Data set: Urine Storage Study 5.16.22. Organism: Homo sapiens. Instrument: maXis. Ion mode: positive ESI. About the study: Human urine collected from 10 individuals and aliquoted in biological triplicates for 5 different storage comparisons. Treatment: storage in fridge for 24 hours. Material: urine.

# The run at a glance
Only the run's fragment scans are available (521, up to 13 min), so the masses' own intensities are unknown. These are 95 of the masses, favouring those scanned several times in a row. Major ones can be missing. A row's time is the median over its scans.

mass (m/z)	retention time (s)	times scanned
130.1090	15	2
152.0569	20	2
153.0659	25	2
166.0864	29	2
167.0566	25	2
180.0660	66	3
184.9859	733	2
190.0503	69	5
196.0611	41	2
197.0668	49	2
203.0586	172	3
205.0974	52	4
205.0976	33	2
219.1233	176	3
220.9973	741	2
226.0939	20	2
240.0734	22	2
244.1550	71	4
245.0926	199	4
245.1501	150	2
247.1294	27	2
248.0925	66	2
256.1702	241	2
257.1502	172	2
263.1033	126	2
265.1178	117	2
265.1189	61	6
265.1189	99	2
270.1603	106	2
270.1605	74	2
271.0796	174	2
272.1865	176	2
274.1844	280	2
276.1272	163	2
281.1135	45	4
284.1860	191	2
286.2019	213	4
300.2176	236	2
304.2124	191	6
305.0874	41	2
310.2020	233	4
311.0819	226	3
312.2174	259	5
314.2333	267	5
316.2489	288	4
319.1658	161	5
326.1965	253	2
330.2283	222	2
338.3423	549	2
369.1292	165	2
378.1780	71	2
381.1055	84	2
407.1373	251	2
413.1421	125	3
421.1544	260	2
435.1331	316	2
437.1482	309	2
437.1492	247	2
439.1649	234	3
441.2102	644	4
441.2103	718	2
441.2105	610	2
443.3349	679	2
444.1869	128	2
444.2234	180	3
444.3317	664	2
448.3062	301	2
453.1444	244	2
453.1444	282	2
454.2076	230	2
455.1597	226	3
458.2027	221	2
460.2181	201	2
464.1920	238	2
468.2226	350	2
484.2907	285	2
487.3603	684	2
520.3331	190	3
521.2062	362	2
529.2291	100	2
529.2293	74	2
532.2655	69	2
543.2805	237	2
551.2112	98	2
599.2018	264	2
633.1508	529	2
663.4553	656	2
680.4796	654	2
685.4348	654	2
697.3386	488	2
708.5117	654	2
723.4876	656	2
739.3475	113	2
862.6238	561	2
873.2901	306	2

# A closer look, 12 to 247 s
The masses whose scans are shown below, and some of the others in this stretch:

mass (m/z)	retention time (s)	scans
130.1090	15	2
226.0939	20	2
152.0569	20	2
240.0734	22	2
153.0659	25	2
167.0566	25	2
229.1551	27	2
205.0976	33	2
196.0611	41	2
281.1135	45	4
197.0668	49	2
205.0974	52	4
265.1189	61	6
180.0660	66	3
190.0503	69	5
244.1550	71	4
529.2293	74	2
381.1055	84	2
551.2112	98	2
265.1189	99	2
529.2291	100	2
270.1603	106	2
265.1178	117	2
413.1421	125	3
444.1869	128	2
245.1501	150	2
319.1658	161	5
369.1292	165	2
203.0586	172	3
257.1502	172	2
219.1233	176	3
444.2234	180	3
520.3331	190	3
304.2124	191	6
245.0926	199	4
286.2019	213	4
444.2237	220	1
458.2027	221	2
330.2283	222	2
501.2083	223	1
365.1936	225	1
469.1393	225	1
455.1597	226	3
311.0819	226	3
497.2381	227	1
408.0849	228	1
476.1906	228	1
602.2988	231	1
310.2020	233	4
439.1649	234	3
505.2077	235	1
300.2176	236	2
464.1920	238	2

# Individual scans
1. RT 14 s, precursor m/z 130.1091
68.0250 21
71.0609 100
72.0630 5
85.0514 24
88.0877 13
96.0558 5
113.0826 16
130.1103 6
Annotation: Likely formula C4H11N5 ([M+H]+, ion C4H12N5+). Confidence 1.00. Class: Organonitrogen compounds.
Peak formulas, by exact mass: 71.0609 C3H7N2+ loss of CH5N3 | 88.0877 C3H10N3+ loss of CH2N2 | 113.0826 C4H9N4+ loss of NH3 | 130.1103 C4H12N5+ precursor

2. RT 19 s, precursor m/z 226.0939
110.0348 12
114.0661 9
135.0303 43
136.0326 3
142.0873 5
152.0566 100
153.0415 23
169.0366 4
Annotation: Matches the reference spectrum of Acyclovir. Formula C8H11N5O3, ion [M+H]+, structure Nc1nc2c(ncn2COCCO)c(=O)[nH]1. Belongs to Organoheterocyclic compounds > Imidazopyrimidines.
Peak formulas, by exact mass: 110.0348 C4H4N3O+ | 135.0303 C5H3N4O+ loss of C3H9NO2 | 152.0566 C5H6N5O+ protonated guanine | 153.0415 C5H5N4O2+ loss of C3H7NO

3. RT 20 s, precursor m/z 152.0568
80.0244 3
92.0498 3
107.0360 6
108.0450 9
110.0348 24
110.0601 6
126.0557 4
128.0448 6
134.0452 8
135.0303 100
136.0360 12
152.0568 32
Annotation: The ion is C5H6N5O+. A better scan would help confirm this. Confidence 0.98.
Peak formulas, by exact mass: 107.0360 C4H3N4+ loss of CH3NO | 110.0348 C4H4N3O+ loss of CH2N2 | 135.0303 C5H3N4O+ loss of NH3 | 152.0568 C5H6N5O+ precursor

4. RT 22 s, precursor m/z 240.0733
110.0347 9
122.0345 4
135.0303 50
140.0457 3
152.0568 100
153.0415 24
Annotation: C8H9N5O4, [M+H]+: 9-Carboxymethoxymethylguanine or an isomer (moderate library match). Nc1nc(=O)c2ncn(COCC(=O)O)c2[nH]1.
Peak formulas, by exact mass: 110.0347 C4H4N3O+ | 122.0345 C5H4N3O+ | 135.0303 C5H3N4O+ | 152.0568 C5H6N5O+ loss of C3H4O3

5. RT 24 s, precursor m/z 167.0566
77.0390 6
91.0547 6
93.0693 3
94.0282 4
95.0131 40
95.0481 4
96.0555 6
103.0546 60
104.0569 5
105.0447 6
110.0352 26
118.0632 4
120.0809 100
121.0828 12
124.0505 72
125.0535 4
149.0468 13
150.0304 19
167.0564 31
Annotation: Likely formula C6H6N4O2 ([M+H]+, ion C6H7N4O2+).

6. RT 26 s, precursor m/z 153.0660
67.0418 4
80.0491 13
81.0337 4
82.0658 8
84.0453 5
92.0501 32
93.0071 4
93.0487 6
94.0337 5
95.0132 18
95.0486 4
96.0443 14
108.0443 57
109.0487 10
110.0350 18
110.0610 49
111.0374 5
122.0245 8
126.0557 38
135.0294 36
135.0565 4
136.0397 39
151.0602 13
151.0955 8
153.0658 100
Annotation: Best structure, with high confidence: N1-Methyl-2-pyridone-5-carboxamide, Cn1cc(C(N)=O)ccc1=O (C7H8N2O2, [M+H]+). Confidence 0.95. Class: Pyridines and derivatives.
Chance of each structure for C7H8N2O2 [M+H]+: N1-Methyl-2-pyridone-5-carboxamide, Cn1cc(C(N)=O)ccc1=O: 95% | none of these: 5%
Peak formulas, by exact mass: 80.0491 C5H6N+ loss of C2H3NO2 | 81.0337 C5H5O+ loss of C2H4N2O | 82.0658 C5H8N+ loss of C2HNO2 | 84.0453 C4H6NO+ loss of C3H3NO | 92.0501 C6H6N+ loss of CH3NO2 | 95.0132 C5H3O2+ loss of C2H6N2 | 95.0486 C6H7O+ loss of CH2N2O | 96.0443 C5H6NO+ loss of C2H3NO | 108.0443 C6H6NO+ loss of CH3NO | 110.0610 C6H8NO+ loss of HNCO | 122.0245 C6H4NO2+ loss of CH5N | 126.0557 C6H8NO2+ loss of HCN | 135.0565 C7H7N2O+ loss of H2O | 136.0397 C7H6NO2+ loss of NH3 | 153.0658 C7H9N2O2+ precursor

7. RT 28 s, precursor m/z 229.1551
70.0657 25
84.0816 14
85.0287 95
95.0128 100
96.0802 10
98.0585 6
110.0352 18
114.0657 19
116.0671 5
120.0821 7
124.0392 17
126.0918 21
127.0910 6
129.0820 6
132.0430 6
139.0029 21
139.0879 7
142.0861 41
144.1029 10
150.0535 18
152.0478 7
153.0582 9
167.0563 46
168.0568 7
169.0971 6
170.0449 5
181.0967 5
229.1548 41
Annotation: Best ion formula, uncertain: C11H21N2O3+. Confidence 0.53.
Peak formulas, by exact mass: 70.0657 C4H8N+ | 84.0816 C5H10N+ | 85.0287 C4H5O2+ | 95.0128 C5H3O2+ | 96.0802 C6H10N+ | 124.0392 C6H6NO2+ | 126.0918 C7H12NO+ | 142.0861 C7H12NO2+ loss of C4H9NO | 144.1029 C7H14NO2+ loss of C4H7NO | 169.0971 C8H13N2O2+ loss of C3H8O | 181.0967 C9H13N2O2+ | 229.1548 C11H21N2O3+ precursor

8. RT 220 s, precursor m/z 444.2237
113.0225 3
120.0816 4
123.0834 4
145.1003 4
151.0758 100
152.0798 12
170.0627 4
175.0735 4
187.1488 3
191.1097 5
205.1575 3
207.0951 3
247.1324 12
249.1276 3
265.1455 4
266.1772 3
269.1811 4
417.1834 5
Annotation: Best ion formula, uncertain: C21H34NO9+. Confidence 0.64.
Peak formulas, by exact mass: 151.0758 C9H11O2+ | 247.1324 C15H19O3+

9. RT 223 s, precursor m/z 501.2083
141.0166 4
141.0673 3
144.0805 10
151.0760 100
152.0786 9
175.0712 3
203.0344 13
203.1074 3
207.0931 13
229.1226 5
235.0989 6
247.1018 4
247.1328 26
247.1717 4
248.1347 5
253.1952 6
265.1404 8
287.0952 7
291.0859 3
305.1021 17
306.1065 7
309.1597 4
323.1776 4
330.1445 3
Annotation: Likely metal adduct ion. Confidence 0.56.

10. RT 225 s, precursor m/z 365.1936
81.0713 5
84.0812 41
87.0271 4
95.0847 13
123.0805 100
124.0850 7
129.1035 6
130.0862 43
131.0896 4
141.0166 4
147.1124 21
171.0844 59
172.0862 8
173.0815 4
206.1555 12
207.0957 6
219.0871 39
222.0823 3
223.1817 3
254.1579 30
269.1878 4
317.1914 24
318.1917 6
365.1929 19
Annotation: Likely formula C16H32N2O3S2 ([M+H]+, ion C16H33N2O3S2+). Confidence 0.77. Class: Carboxylic acids and derivatives.
Chance of each structure for C16H32N2O3S2 [M+H]+: CSCCC(CCCCC(=O)NCCCCC(N)C(=O)O)SC (in silico): 18% | none of these: 82%
Peak formulas, by exact mass: 84.0812 C5H10N+ | 123.0805 C8H11O+ | 129.1035 C6H13N2O+ | 130.0862 C6H12NO2+ | 147.1124 C6H15N2O2+ | 171.0844 C9H15OS+ | 219.0871 C10H19OS2+ | 254.1579 C14H24NOS+ | 269.1878 C14H25N2O3+ | 317.1914 C15H29N2O3S+ loss of CH4S | 365.1929 C16H33N2O3S2+ precursor

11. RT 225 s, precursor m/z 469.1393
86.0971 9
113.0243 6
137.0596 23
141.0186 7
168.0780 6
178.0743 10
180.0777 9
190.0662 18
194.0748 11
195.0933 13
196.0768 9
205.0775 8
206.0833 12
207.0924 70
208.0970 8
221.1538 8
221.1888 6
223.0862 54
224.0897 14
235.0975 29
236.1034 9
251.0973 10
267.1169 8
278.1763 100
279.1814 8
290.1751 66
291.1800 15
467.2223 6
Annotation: By mass alone: 113.0243 C5H5O3+, 86.0971 C5H12N+. Candidate ion formulas, none certain: C19H25N4O8S+ 0.12.

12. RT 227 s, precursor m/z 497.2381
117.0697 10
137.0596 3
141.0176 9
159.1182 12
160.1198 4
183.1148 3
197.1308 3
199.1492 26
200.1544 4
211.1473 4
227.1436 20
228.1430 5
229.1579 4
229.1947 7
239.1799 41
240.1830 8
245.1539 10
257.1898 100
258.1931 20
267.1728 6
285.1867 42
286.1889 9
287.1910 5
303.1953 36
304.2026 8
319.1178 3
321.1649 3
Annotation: Likely formula C25H36O10 ([M+H]+, ion C25H37O10+). Confidence 0.87.
Peak formulas, by exact mass: 117.0697 C9H9+ | 141.0176 C6H5O4+ | 199.1492 C15H19+ | 227.1436 C16H19O+ | 229.1947 C17H25+ | 239.1799 C18H23+ | 245.1539 C16H21O2+ | 257.1898 C18H25O+ | 285.1867 C19H25O2+ | 303.1953 C19H27O3+

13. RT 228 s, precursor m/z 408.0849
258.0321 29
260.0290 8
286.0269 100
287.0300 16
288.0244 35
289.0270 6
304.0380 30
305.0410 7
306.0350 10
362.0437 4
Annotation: [M+H]+ of C19H18ClNO7; best candidate, uncertain: CCOC(=O)c1c(COCC(=O)O)nc(C)c(C(=O)O)c1-c1ccccc1Cl. Confidence 0.50. Class: Benzene and substituted derivatives.
Chance of each structure for C19H18ClNO7 [M+H]+: CCOC(=O)c1c(COCC(=O)O)nc(C)c(C(=O)O)c1-c1ccccc1Cl: 50% | none of these: 50%
Peak formulas, by exact mass: 258.0321 C14H9ClNO2+ | 286.0269 C15H9ClNO3+ | 304.0380 C15H11ClNO4+ | 362.0437 C17H13ClNO6+ loss of C2H6O

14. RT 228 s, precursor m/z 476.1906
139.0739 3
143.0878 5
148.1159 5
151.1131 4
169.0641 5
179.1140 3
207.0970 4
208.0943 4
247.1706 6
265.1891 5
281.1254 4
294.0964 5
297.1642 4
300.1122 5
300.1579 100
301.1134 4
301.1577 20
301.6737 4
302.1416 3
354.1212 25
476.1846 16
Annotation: Best ion formula, uncertain: C22H31NNaO9+. Confidence 0.59.
Peak formulas, by exact mass: 247.1706 C16H23O2+ | 300.1579 C16H23NNaO3+ | 476.1846 C22H31NNaO9+ precursor

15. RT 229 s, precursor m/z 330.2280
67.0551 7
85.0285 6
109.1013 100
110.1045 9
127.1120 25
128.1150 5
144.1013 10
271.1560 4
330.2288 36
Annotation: Likely formula C17H31NO5 ([M+H]+, ion C17H32NO5+). Confidence 0.88.
Peak formulas, by exact mass: 67.0551 C5H7+ | 85.0285 C4H5O2+ | 109.1013 C8H13+ | 127.1120 C8H15O+ | 144.1013 C7H14NO2+ | 330.2288 C17H32NO5+ precursor

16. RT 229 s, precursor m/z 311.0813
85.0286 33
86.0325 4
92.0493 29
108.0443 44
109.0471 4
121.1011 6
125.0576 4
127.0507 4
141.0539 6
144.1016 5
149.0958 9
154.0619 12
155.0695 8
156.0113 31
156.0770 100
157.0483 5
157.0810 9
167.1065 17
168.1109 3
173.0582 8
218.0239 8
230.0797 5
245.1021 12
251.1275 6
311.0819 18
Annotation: [M+H]+ of C12H14N4O4S; best candidate, uncertain: Sulfadimethoxine, COc1cc(NS(=O)(=O)c2ccc(N)cc2)nc(OC)n1. Confidence 0.58.
Chance of each structure for C12H14N4O4S [M+H]+: Sulfadimethoxine, COc1cc(NS(=O)(=O)c2ccc(N)cc2)nc(OC)n1: 58% | sulphamoprine, COc1cc(OC)nc(NS(=O)(=O)c2ccc(N)cc2)n1: 15% | Sulfadoxine, COc1ncnc(NS(=O)(=O)c2ccc(N)cc2)c1OC: 10% | none of these: 17%
Peak formulas, by exact mass: 85.0286 C4H5O2+ | 92.0493 C6H6N+ | 108.0443 C6H6NO+ | 121.1011 C9H13+ | 127.0507 C5H7N2O2+ | 149.0958 C10H13O+ | 154.0619 C6H8N3O2+ | 156.0113 C6H6NO2S+ | 156.0770 C6H10N3O2+ | 167.1065 C10H15O2+ | 218.0239 C6H8N3O4S+ loss of C6H7N | 311.0819 C12H15N4O4S+ precursor

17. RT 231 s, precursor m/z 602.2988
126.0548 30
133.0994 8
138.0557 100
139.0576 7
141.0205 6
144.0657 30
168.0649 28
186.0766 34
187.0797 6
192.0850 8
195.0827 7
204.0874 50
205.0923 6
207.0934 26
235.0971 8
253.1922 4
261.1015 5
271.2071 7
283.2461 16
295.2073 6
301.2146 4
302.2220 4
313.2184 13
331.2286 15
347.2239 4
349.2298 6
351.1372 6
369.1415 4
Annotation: By mass alone: 144.0657 C6H10NO3+, 138.0557 C7H8NO2+.

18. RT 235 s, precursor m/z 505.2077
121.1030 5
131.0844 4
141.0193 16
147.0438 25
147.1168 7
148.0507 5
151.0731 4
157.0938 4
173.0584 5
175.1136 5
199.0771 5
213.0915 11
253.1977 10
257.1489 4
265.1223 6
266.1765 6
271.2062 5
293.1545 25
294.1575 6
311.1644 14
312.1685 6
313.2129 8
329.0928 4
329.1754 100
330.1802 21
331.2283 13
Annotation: Likely formula C26H32O10 ([M+H]+, ion C26H33O10+). Confidence 0.89.
Peak formulas, by exact mass: 141.0193 C6H5O4+ | 147.0438 C9H7O2+ | 147.1168 C11H15+ | 213.0915 C14H13O2+ | 265.1223 C18H17O2+ | 271.2062 C19H27O+ | 293.1545 C20H21O2+ | 311.1644 C20H23O3+ | 329.1754 C20H25O4+

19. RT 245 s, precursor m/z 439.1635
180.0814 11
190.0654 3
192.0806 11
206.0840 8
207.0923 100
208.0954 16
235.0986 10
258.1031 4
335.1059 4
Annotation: Tentatively CC(O)CCc1nc(Cl)c(CO)n1Cc1ccc(-c2ccccc2-c2nn[nH]n2)cc1 or a related isomer (C22H23ClN6O2, [M+H]+). Confidence 0.52.
Chance of each structure for C22H23ClN6O2 [M+H]+: CC(O)CCc1nc(Cl)c(CO)n1Cc1ccc(-c2ccccc2-c2nn[nH]n2)cc1: 41% | CCCC(O)c1nc(Cl)c(CO)n1Cc1ccc(-c2ccccc2-c2nn[nH]n2)cc1: 6% | none of these: 53%
Peak formulas, by exact mass: 180.0814 C13H10N+ | 192.0806 C14H10N+ | 207.0923 C14H11N2+ | 235.0986 C14H11N4+ | 258.1031 C17H12N3+

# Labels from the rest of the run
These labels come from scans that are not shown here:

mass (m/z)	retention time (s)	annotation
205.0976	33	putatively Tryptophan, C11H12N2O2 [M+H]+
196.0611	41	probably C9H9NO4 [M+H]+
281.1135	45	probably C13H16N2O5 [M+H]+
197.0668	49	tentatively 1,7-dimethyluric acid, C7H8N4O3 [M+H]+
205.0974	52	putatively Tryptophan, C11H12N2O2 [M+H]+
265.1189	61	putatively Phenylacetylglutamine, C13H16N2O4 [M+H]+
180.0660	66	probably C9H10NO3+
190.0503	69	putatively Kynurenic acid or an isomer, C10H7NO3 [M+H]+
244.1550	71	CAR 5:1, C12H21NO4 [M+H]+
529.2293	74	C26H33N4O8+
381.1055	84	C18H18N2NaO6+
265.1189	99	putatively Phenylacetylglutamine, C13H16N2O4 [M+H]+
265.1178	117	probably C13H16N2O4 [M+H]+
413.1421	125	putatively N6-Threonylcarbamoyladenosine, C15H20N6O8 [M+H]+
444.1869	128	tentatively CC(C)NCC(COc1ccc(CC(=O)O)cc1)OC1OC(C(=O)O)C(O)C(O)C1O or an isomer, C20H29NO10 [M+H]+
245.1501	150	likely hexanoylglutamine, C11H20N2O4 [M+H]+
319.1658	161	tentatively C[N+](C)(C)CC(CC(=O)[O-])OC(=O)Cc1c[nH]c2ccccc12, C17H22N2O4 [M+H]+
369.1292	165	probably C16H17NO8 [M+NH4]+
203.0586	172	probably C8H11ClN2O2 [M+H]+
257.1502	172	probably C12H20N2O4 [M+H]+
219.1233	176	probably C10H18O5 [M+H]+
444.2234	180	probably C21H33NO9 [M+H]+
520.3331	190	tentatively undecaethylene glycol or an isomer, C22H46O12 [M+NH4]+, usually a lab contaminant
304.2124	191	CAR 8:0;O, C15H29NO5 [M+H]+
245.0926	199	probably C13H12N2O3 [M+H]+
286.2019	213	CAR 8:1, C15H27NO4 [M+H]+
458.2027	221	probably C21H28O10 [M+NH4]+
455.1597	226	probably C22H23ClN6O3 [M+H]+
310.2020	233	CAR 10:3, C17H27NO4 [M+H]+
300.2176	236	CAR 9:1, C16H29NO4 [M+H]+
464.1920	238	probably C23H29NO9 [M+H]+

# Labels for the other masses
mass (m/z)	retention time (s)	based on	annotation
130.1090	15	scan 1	probably C4H11N5 [M+H]+
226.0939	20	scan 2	putatively Acyclovir, C8H11N5O3 [M+H]+
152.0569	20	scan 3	probably C5H6N5O+
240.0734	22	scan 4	tentatively 9-Carboxymethoxymethylguanine or an isomer, C8H9N5O4 [M+H]+
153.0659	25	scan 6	N1-Methyl-2-pyridone-5-carboxamide, C7H8N2O2 [M+H]+
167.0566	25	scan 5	probably C6H6N4O2 [M+H]+
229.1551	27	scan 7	tentatively C11H21N2O3+
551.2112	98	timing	probably [2M+Na]+ of the molecule that gives 265.1189 (putatively Phenylacetylglutamine)
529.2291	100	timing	probably [2M+H]+ of the molecule that gives 265.1189 (putatively Phenylacetylglutamine)
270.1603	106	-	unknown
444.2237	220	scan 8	tentatively C21H34NO9+
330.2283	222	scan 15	probably C17H31NO5 [M+H]+
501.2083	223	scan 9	probably a metal adduct ion
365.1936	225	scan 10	probably C16H32N2O3S2 [M+H]+
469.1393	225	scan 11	unknown
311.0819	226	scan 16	tentatively Sulfadimethoxine, C12H14N4O4S [M+H]+, often an added standard
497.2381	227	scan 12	probably C25H36O10 [M+H]+
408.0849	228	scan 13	tentatively CCOC(=O)c1c(COCC(=O)O)nc(C)c(C(=O)O)c1-c1ccccc1Cl, C19H18ClNO7 [M+H]+
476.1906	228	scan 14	tentatively C22H31NNaO9+
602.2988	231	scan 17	unknown
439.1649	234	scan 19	tentatively CC(O)CCc1nc(Cl)c(CO)n1Cc1ccc(-c2ccccc2-c2nn[nH]n2)cc1 or an isomer, C22H23ClN6O2 [M+H]+
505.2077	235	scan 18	probably C26H32O10 [M+H]+

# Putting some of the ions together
- At 99 s, 3 masses probably come from one molecule, putatively Phenylacetylglutamine (C13H16N2O4): 265.1189 [M+H]+, 529.2291 [2M+H]+ and 551.2112 [2M+Na]+.